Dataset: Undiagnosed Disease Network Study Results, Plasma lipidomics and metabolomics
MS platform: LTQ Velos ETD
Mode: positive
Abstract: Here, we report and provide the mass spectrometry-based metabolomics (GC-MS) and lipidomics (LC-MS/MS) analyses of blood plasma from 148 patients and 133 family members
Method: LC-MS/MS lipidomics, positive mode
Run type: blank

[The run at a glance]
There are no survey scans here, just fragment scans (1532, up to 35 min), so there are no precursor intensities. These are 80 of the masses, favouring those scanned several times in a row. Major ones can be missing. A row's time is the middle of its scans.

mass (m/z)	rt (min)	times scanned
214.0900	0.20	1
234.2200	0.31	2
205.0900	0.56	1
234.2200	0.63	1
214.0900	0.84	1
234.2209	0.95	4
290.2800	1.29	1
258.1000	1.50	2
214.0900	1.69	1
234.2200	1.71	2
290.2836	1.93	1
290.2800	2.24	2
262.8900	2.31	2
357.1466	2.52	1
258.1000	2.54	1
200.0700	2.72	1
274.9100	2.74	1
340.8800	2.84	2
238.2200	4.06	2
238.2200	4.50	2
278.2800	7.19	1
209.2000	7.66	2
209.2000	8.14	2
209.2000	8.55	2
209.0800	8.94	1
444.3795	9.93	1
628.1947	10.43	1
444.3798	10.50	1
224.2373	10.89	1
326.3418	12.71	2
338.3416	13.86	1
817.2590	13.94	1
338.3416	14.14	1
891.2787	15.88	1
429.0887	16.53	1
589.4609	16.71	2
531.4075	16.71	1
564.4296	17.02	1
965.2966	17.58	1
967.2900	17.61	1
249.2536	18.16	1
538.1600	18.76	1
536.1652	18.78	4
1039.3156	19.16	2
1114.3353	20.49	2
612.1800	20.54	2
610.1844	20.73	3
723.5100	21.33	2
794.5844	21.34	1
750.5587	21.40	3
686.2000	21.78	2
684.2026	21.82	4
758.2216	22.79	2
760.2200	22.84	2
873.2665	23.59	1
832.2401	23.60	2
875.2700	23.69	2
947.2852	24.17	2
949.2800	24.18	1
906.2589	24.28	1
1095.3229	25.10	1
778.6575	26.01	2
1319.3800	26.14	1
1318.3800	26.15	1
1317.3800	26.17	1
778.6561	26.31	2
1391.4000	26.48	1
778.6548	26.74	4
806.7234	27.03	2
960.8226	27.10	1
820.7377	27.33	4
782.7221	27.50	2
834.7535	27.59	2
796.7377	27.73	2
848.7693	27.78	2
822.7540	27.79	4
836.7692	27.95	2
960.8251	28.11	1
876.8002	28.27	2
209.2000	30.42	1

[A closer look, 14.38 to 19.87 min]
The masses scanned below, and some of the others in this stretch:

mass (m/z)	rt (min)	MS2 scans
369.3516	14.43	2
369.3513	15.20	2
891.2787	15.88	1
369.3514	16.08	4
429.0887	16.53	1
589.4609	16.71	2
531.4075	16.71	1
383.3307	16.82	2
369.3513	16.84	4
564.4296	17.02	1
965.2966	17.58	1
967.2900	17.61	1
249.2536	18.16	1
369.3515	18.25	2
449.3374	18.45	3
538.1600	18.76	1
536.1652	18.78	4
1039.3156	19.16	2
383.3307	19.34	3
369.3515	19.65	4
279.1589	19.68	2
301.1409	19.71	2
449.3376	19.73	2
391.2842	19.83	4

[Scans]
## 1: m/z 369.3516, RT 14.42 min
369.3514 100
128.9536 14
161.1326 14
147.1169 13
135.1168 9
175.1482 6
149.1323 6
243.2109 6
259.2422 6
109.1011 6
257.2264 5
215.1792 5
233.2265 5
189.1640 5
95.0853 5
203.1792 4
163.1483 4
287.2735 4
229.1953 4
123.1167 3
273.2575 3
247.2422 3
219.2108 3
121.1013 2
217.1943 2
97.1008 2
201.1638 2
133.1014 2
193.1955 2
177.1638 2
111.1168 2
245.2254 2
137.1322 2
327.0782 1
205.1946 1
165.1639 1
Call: [M+H-H2O]+ of C27H46O; best candidate, uncertain: Cholesterol, CC(C)CCCC(C)C1CCC2C3CC=C4CC(O)CCC4(C)C3CCC12C.
Fragment ions:
  95.0853 C7H11+
  97.1008 C7H13+
  109.1011 C8H13+
  111.1168 C8H15+
  121.1013 C9H13+
  123.1167 C9H15+
  133.1014 C10H13+
  135.1168 C10H15+
  137.1322 C10H17+
  147.1169 C11H15+
  149.1323 C11H17+
  161.1326 C12H17+
  163.1483 C12H19+
  165.1639 C12H21+
  175.1482 C13H19+
  177.1638 C13H21+
  189.1640 C14H21+
  193.1955 C14H25+
  201.1638 C15H21+
  203.1792 C15H23+
  205.1946 C15H25+
  215.1792 C16H23+
  217.1943 C16H25+
  219.2108 C16H27+
  229.1953 C17H25+
  233.2265 C17H29+
  243.2109 C18H27+
  247.2422 C18H31+
  257.2264 C19H29+
  259.2422 C19H31+
  273.2575 C20H33+
  287.2735 C21H35+
  369.3514 C27H45+ precursor
Ranked candidates for C27H46O [M+H-H2O]+:
  Cholesterol, CC(C)CCCC(C)C1CCC2C3CC=C4CC(O)CCC4(C)C3CCC12C (61%)
  other (39%)

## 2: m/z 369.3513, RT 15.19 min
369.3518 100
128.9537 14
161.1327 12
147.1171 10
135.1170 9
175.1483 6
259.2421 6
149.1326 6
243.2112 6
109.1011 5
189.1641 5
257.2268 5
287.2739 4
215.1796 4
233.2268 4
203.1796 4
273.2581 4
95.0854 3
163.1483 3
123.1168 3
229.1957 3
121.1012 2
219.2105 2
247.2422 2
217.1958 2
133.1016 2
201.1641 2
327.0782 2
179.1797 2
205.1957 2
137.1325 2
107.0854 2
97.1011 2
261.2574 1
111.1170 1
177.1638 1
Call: [M+H-H2O]+ of C27H46O; best candidate, uncertain: Cholesterol, CC(C)CCCC(C)C1CCC2C3CC=C4CC(O)CCC4(C)C3CCC12C.
Fragment ions:
  95.0854 C7H11+
  97.1011 C7H13+
  107.0854 C8H11+
  109.1011 C8H13+
  111.1170 C8H15+
  121.1012 C9H13+
  123.1168 C9H15+
  133.1016 C10H13+
  135.1170 C10H15+
  137.1325 C10H17+
  147.1171 C11H15+
  149.1326 C11H17+
  161.1327 C12H17+
  163.1483 C12H19+
  175.1483 C13H19+
  177.1638 C13H21+
  179.1797 C13H23+
  189.1641 C14H21+
  201.1641 C15H21+
  203.1796 C15H23+
  205.1957 C15H25+
  215.1796 C16H23+
  217.1958 C16H25+
  219.2105 C16H27+
  229.1957 C17H25+
  233.2268 C17H29+
  243.2112 C18H27+
  247.2422 C18H31+
  257.2268 C19H29+
  259.2421 C19H31+
  261.2574 C19H33+
  273.2581 C20H33+
  287.2739 C21H35+
  369.3518 C27H45+ precursor
Ranked candidates for C27H46O [M+H-H2O]+:
  Cholesterol, CC(C)CCCC(C)C1CCC2C3CC=C4CC(O)CCC4(C)C3CCC12C (61%)
  other (39%)

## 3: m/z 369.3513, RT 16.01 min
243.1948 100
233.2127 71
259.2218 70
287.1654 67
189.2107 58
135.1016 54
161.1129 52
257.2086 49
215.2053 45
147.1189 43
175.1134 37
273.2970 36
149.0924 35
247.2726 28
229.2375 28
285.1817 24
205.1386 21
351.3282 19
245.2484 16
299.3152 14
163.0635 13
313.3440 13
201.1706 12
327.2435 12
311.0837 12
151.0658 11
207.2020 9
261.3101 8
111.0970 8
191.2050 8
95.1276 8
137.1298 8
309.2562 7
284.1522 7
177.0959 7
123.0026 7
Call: Ion formula C27H45+; adduct and structure open. This scan alone may not settle the call. Some main peaks are unassigned, so the spectrum may be mixed.

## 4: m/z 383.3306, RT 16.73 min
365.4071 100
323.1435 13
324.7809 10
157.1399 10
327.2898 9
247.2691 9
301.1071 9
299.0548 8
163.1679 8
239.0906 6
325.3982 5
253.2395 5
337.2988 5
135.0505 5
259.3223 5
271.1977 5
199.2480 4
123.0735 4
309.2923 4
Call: Tentative composition C27H43O+. This scan alone may not settle the call. Some main peaks are unassigned, so the spectrum may be mixed.

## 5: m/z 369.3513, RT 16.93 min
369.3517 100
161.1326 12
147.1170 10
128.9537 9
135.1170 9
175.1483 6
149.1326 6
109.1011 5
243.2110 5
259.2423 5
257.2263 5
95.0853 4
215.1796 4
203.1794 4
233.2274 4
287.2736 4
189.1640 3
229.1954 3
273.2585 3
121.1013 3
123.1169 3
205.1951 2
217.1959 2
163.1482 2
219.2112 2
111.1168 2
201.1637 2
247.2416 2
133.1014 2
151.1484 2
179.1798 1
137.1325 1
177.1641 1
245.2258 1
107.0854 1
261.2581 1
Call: [M+H-H2O]+ of C27H46O; best candidate, uncertain: Cholesterol, CC(C)CCCC(C)C1CCC2C3CC=C4CC(O)CCC4(C)C3CCC12C. Likely class: Steroids and steroid derivatives.
Fragment ions:
  95.0853 C7H11+
  107.0854 C8H11+
  109.1011 C8H13+
  111.1168 C8H15+
  121.1013 C9H13+
  123.1169 C9H15+
  133.1014 C10H13+
  135.1170 C10H15+
  137.1325 C10H17+
  147.1170 C11H15+
  149.1326 C11H17+
  151.1484 C11H19+
  161.1326 C12H17+
  163.1482 C12H19+
  175.1483 C13H19+
  177.1641 C13H21+
  179.1798 C13H23+
  189.1640 C14H21+
  201.1637 C15H21+
  203.1794 C15H23+
  205.1951 C15H25+
  215.1796 C16H23+
  217.1959 C16H25+
  219.2112 C16H27+
  229.1954 C17H25+
  233.2274 C17H29+
  243.2110 C18H27+
  245.2258 C18H29+
  247.2416 C18H31+
  257.2263 C19H29+
  259.2423 C19H31+
  261.2581 C19H33+
  273.2585 C20H33+
  287.2736 C21H35+
  369.3517 C27H45+ precursor
Ranked candidates for C27H46O [M+H-H2O]+:
  Cholesterol, CC(C)CCCC(C)C1CCC2C3CC=C4CC(O)CCC4(C)C3CCC12C (61%)
  other (39%)

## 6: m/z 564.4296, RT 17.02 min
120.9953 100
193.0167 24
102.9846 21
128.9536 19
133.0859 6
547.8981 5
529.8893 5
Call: Likely formula C30H58O6S ([M+NH4]+, ion C30H62NO6S+).
Fragment ions:
  102.9846 C3H3O2S+
  120.9953 C3H5O3S+
  193.0167 C6H9O5S+
Ranked candidates for C30H58O6S [M+NH4]+:
  Propanoic acid, 3,3'-sulfonylbis-, didodecyl ester, CCCCCCCCCCCCOC(=O)CCS(=O)(=O)CCC(=O)OCCCCCCCCCCCC (46%)
  other (54%)

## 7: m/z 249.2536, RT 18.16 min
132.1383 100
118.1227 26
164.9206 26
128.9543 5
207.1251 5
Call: Fragments with one fitting formula: 132.1383 C7H18NO+, 118.1227 C6H16NO+.

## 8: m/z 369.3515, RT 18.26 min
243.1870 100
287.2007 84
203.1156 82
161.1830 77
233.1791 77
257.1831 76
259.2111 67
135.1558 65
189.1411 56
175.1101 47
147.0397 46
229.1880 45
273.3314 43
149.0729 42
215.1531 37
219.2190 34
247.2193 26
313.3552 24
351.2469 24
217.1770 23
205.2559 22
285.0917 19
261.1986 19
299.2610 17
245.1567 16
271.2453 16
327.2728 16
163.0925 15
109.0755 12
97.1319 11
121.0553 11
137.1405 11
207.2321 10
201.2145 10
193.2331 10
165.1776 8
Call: Ion formula C27H45+; adduct and structure open. This scan alone may not settle the call. Some main peaks are unassigned, so the spectrum may be mixed.

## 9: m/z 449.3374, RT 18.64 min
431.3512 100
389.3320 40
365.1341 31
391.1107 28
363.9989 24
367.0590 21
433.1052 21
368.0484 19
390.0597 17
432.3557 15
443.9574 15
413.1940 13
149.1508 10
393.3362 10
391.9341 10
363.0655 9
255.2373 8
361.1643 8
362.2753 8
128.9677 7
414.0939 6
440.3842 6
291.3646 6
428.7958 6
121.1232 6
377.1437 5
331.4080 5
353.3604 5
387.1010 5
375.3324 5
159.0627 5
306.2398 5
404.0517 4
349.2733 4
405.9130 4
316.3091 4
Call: Tentative composition C26H45N2O4+. This scan alone may not settle the call. Some main peaks are unassigned, so the spectrum may be mixed.

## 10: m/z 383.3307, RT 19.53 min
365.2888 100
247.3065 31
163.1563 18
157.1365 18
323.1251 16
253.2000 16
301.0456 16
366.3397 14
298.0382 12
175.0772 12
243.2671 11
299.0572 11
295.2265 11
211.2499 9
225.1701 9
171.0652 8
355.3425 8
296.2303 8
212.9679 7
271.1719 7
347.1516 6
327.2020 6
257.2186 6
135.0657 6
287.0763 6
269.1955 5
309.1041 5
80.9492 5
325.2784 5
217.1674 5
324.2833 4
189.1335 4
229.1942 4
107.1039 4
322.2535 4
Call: Fragments with one fitting formula: 171.0652 C8H11O4+, 135.0657 C5H11O4+.

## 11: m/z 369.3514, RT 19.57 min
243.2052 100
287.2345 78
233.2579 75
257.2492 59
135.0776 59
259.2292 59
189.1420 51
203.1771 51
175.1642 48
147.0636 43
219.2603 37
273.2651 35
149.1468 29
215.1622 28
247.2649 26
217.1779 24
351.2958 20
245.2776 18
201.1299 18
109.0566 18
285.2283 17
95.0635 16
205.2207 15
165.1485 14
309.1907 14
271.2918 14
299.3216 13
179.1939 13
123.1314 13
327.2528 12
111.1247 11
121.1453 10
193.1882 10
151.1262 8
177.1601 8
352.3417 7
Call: Ion formula C27H45+; adduct and structure open. This scan alone may not settle the call. Some main peaks are unassigned, so the spectrum may be mixed.

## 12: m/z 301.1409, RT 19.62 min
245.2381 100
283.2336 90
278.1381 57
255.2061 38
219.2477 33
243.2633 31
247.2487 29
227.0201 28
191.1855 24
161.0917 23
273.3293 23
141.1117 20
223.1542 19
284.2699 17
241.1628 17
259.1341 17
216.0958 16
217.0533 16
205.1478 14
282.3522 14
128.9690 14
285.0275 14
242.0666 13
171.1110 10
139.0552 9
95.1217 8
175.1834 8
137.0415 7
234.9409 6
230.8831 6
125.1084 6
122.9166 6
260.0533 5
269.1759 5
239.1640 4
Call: Ion formula C16H22NaO4+; adduct and structure open. This ion alone may not settle the call. Some main peaks are unassigned, so the spectrum may be mixed.

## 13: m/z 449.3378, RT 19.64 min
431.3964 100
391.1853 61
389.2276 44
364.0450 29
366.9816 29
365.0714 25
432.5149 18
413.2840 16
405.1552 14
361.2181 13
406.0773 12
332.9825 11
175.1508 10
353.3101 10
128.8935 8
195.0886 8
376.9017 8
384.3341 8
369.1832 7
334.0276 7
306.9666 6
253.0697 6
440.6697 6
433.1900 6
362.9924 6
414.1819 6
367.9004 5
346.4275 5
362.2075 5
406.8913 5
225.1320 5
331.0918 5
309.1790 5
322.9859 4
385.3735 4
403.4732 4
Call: Tentative composition C26H45N2O4+. This scan alone may not settle the call. Some main peaks are unassigned, so the spectrum may be mixed.

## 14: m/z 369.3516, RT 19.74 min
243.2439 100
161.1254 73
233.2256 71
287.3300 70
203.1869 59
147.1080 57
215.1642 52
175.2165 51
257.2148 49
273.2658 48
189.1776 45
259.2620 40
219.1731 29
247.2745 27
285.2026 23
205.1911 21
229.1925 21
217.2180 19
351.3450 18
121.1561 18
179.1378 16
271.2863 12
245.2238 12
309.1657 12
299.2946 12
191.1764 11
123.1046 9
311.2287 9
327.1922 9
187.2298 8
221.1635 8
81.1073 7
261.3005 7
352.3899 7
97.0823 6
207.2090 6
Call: Ion formula C27H45+; adduct and structure open. This scan alone may not settle the call. Some main peaks are unassigned, so the spectrum may be mixed.

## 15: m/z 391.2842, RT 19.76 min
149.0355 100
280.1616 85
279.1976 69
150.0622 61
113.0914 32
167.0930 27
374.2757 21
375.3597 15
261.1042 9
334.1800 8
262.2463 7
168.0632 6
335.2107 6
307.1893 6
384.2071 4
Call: Tentative composition C24H39O4+. Some main peaks are unassigned, so the spectrum may be mixed.

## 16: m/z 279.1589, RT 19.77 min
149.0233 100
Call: Likely formula C16H22O4 ([M+H]+, ion C16H23O4+). Likely class: Benzene and substituted derivatives.
Fragment ions:
  149.0233 C8H5O3+

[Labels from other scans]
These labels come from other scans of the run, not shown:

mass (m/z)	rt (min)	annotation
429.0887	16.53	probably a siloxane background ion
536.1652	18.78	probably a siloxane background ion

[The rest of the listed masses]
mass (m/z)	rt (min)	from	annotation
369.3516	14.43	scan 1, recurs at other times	tentatively Cholesterol, C27H46O [M+H-H2O]+ (perhaps background, or a peak's tail)
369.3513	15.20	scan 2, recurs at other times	tentatively Cholesterol, C27H46O [M+H-H2O]+ (perhaps background, or a peak's tail)
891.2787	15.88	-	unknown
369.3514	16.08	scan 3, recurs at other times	probably C27H45+ (the spectrum may be mixed) (perhaps background, or a peak's tail)
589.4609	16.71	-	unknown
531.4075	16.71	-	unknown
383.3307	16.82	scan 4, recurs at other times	tentatively C27H43O+ (the spectrum may be mixed) (perhaps background, or a peak's tail)
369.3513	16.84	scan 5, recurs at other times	tentatively Cholesterol, C27H46O [M+H-H2O]+ (perhaps background, or a peak's tail)
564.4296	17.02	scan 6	probably C30H58O6S [M+NH4]+
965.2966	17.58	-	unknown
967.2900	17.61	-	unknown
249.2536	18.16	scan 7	unknown
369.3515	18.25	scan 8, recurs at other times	probably C27H45+ (the spectrum may be mixed) (perhaps background, or a peak's tail)
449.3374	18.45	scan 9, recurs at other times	tentatively C26H45N2O4+ (the spectrum may be mixed) (perhaps background, or a peak's tail)
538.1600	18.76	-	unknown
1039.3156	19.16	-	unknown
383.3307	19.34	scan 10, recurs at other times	unknown (perhaps background, or a peak's tail)
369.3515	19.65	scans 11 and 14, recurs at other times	probably C27H45+ (the spectrum may be mixed) (perhaps background, or a peak's tail)
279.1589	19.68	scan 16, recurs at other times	probably C16H22O4 [M+H]+ (perhaps background, or a peak's tail)
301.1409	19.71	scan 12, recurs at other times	probably C16H22NaO4+ (the spectrum may be mixed) (perhaps background, or a peak's tail)
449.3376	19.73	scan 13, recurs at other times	tentatively C26H45N2O4+ (the spectrum may be mixed) (perhaps background, or a peak's tail)
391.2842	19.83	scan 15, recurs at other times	tentatively C24H39O4+ (the spectrum may be mixed) (perhaps background, or a peak's tail)